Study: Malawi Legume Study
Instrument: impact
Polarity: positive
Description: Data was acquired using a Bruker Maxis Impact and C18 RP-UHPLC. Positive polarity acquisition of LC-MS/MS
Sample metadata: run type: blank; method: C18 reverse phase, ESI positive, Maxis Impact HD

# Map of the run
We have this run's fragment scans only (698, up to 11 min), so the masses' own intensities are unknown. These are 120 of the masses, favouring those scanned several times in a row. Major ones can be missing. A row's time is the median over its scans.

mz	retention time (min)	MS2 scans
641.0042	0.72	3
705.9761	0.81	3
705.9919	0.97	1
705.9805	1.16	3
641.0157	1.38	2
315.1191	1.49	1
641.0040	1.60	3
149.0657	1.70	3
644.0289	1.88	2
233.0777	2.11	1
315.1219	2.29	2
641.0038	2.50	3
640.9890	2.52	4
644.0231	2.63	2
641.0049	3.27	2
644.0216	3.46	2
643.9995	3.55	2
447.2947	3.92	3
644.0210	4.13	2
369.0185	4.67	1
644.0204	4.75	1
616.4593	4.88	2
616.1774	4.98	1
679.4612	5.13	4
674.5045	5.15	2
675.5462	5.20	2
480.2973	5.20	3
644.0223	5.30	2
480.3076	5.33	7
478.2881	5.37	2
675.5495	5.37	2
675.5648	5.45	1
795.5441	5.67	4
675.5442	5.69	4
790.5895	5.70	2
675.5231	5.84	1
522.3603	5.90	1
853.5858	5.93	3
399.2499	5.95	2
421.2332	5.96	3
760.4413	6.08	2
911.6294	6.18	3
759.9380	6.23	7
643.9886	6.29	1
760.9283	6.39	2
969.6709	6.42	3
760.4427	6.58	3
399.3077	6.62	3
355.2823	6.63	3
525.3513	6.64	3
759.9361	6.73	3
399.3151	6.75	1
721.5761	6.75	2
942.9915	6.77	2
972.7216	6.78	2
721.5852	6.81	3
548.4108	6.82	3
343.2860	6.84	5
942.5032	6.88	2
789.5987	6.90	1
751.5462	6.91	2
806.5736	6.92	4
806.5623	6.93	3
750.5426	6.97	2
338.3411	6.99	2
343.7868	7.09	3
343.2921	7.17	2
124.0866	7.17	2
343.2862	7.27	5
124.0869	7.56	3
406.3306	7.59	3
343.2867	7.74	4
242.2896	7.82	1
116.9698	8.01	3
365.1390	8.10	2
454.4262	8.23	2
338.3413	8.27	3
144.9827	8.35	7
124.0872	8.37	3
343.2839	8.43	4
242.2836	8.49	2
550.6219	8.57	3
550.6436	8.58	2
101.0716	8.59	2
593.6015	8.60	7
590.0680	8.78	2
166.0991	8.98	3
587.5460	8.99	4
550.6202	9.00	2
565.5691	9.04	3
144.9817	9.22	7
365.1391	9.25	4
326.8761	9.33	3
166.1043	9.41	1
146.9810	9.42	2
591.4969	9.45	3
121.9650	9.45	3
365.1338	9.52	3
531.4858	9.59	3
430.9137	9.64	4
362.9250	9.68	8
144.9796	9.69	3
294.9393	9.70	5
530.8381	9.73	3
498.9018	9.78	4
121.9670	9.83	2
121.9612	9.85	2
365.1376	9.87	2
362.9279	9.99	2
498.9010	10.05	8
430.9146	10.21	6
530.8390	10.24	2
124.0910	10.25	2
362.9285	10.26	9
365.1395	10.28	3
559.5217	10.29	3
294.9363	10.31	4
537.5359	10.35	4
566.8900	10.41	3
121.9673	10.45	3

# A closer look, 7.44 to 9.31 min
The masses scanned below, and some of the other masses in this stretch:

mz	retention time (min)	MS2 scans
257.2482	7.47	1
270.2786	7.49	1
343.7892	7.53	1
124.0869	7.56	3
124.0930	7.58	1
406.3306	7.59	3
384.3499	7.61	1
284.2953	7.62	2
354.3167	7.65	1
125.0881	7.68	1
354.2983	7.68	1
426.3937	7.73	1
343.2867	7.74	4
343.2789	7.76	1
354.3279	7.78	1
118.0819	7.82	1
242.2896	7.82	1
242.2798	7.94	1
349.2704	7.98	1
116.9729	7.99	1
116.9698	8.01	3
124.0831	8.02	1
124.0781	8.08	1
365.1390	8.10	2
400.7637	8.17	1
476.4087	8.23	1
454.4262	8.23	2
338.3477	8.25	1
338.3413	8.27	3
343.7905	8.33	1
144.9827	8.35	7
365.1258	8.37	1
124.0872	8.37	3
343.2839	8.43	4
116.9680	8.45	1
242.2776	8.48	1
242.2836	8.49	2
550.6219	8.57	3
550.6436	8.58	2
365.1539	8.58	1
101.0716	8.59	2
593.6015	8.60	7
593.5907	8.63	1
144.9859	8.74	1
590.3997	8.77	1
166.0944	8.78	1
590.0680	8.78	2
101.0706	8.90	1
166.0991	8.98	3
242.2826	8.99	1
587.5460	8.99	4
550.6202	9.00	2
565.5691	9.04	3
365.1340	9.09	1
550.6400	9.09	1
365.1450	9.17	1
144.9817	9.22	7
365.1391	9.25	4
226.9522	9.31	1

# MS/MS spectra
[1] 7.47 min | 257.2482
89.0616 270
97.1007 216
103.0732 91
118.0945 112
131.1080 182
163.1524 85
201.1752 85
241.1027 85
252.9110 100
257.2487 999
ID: Likely formula C16H32O2 ([M+H]+, ion C16H33O2+).

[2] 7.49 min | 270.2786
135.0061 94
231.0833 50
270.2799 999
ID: Best ion formula, uncertain: C17H36NO+. A better scan would help confirm this.

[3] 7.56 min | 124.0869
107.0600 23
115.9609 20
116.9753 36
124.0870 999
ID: Best ion formula, uncertain: C6H10N3+.

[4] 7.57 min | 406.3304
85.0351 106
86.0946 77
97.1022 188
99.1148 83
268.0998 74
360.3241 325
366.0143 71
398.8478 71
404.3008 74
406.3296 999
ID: Best ion formula, uncertain: C25H44NO3+. A better scan would help confirm this.

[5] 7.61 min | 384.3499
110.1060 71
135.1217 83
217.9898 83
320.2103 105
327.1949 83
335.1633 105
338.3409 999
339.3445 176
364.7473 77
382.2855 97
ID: The ion is C23H46NO3+. A better scan would help confirm this. (p = 0.97).
Peak formulas, by exact mass:
- 338.3409: C22H44NO+ (CH2O2 lost)

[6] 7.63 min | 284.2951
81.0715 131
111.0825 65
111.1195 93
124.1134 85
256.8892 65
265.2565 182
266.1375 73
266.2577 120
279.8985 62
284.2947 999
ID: Likely formula C18H37NO ([M+H]+, ion C18H38NO+).

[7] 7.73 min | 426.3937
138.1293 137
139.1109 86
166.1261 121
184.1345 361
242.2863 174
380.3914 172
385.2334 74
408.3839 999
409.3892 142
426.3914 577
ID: The ion is C26H52NO3+. A better scan would help confirm this. (p = 0.96).
Peak formulas, by exact mass:
- 426.3914: C26H52NO3+ precursor
- 408.3839: C26H50NO2+ (H2O lost)
- 380.3914: C25H50NO+ (CH2O2 lost)
- 184.1345: C10H18NO2+
- 139.1109: C9H15O+

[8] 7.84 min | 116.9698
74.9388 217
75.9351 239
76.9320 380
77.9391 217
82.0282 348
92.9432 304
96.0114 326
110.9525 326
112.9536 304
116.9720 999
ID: Reads as inorganic or metal-containing ion. A better scan would help confirm this. (p = 0.56)

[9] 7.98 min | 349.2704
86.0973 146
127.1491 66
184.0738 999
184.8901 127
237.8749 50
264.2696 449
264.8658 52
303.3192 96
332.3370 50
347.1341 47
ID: Fragments with one fitting formula: 127.1491 C9H19+, 86.0973 C5H12N+.

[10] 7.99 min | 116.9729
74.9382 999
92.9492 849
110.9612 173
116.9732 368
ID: Reads as inorganic or metal-containing ion. (p = 0.80)

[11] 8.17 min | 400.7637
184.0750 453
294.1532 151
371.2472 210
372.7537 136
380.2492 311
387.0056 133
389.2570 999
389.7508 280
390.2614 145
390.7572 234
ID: Unassigned.

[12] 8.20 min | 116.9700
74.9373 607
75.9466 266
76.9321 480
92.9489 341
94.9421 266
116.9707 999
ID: Reads as inorganic or metal-containing ion. (p = 0.80)

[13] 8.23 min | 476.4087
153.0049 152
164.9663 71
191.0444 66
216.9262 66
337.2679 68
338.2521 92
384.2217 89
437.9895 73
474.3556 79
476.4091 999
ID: The ion is C28H55NNaO3+. This ion alone may not settle the call.

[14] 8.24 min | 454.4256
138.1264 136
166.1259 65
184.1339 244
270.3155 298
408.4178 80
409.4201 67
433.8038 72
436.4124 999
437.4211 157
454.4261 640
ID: The ion is C28H56NO3+. A better scan would help confirm this. (p = 0.96).
Possible structures for C28H55NO3 [M+H]+ (probability):
- 10-(octadecylamino)-10-oxodecanoic acid, CCCCCCCCCCCCCCCCCCNC(=O)CCCCCCCCC(=O)O (19%)
- none of these (81%)
Peak formulas, by exact mass:
- 454.4261: C28H56NO3+ precursor
- 436.4124: C28H54NO2+ (H2O lost)
- 408.4178: C27H54NO+ (CH2O2 lost)
- 270.3155: C18H40N+
- 184.1339: C10H18NO2+

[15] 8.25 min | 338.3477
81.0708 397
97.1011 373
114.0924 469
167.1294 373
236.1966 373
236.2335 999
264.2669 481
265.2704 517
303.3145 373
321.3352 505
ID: Fragments with one fitting formula: 114.0924 C6H12NO+, 97.1011 C7H13+, 81.0708 C6H9+.

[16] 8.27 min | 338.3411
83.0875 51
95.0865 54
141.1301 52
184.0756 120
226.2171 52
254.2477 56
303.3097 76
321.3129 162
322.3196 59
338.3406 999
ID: Precursor loses NH3 to 321.3129. Fragments with one fitting formula: 95.0865 C7H11+.

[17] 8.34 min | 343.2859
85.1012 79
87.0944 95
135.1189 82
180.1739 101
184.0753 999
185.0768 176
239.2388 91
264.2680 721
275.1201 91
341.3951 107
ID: Fragments with one fitting formula: 85.1012 C6H13+. Formula candidates: C21H35N4+ 0.09.

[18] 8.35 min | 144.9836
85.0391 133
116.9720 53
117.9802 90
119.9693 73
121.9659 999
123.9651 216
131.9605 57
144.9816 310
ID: Best ion formula, uncertain: C5H2N2NaS+. A better scan would help confirm this. Some main peaks are unassigned, so the spectrum may be mixed.

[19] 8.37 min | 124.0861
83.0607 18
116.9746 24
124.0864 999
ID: Best ion formula, uncertain: C6H10N3+. A better scan would help confirm this.

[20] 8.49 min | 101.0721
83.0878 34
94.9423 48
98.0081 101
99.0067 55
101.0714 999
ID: Best ion formula, uncertain: C4H9N2O+.

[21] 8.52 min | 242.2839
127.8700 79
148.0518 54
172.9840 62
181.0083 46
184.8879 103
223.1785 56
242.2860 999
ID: Best ion formula, uncertain: C16H36N+.

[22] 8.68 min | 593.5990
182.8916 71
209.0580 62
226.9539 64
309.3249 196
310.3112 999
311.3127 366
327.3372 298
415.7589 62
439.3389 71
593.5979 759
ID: Likely formula C38H76N2O2 ([M+H]+, ion C38H77N2O2+). (p = 0.81).
Possible structures for C38H76N2O2 [M+H]+ (probability):
- CCCCCCCCCCCCCCCCCC(=O)NCCNC(=O)CCCCCCCCCCCCCCCCC (45%)
- CC(C)CCCCCCCCCCCCCCC(=O)NCCNC(=O)CCCCCCCCCCCCCCC(C)C (5%)
- none of these (50%)
Peak formulas, by exact mass:
- 593.5979: C38H77N2O2+ precursor
- 327.3372: C20H43N2O+
- 310.3112: C20H40NO+
- 309.3249: C20H41N2+

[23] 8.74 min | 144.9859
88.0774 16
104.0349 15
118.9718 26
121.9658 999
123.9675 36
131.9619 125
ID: Best ion formula, uncertain: C5H2N2NaS+. Some main peaks are unassigned, so the spectrum may be mixed.

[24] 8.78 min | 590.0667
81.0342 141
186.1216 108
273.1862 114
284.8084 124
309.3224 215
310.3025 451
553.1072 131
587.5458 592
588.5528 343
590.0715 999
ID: Reads as inorganic or metal-containing ion. A better scan would help confirm this. (p = 0.78)

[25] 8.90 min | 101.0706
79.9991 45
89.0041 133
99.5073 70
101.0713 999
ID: Best ion formula, uncertain: C4H9N2O+. A better scan would help confirm this.

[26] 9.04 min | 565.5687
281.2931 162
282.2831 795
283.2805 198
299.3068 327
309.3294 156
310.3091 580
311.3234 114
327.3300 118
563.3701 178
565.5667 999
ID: Best ion formula, uncertain: C36H73N2O2+.

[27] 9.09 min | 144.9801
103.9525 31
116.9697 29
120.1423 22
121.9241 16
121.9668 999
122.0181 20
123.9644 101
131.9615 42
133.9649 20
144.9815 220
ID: Reads as inorganic or metal-containing ion. (p = 0.80)

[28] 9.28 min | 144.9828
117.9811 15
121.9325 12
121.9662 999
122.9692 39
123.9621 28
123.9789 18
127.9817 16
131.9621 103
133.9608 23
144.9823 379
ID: Reads as inorganic or metal-containing ion. (p = 0.80)

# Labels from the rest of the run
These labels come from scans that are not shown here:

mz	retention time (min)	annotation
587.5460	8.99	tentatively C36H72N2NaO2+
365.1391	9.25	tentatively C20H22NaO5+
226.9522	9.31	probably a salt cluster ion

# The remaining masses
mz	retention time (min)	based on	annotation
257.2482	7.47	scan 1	probably C16H32O2 [M+H]+
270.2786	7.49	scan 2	tentatively C17H36NO+
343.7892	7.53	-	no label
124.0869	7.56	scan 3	tentatively C6H10N3+
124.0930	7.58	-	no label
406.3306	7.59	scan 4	tentatively C25H44NO3+
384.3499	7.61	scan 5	probably C23H46NO3+
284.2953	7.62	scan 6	probably C18H37NO [M+H]+
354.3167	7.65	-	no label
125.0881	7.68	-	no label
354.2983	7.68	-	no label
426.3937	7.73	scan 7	probably C26H52NO3+
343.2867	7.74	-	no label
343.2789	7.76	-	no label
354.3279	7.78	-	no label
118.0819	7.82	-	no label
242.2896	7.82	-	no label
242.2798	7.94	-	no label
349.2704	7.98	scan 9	no label
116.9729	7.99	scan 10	probably an inorganic or metal-containing ion
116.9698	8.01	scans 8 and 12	probably an inorganic or metal-containing ion
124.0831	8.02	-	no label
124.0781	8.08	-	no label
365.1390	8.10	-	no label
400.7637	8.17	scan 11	no label
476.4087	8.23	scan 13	probably C28H55NNaO3+
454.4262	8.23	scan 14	probably C28H56NO3+
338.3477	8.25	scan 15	no label
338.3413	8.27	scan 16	no label
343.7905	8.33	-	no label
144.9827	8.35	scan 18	tentatively C5H2N2NaS+ (the spectrum may be mixed)
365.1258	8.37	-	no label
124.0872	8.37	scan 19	tentatively C6H10N3+
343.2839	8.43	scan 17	no label
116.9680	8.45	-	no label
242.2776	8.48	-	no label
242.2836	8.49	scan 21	tentatively C16H36N+
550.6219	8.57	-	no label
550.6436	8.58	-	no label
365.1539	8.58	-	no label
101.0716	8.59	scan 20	tentatively C4H9N2O+
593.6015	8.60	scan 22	probably C38H76N2O2 [M+H]+
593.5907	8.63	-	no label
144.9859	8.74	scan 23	tentatively C5H2N2NaS+ (the spectrum may be mixed)
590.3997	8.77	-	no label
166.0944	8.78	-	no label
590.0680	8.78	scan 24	probably an inorganic or metal-containing ion
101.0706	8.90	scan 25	tentatively C4H9N2O+
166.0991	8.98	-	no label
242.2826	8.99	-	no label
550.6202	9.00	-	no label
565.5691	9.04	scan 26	tentatively C36H73N2O2+
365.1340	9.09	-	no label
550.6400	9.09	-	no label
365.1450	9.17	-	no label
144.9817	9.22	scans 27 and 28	probably an inorganic or metal-containing ion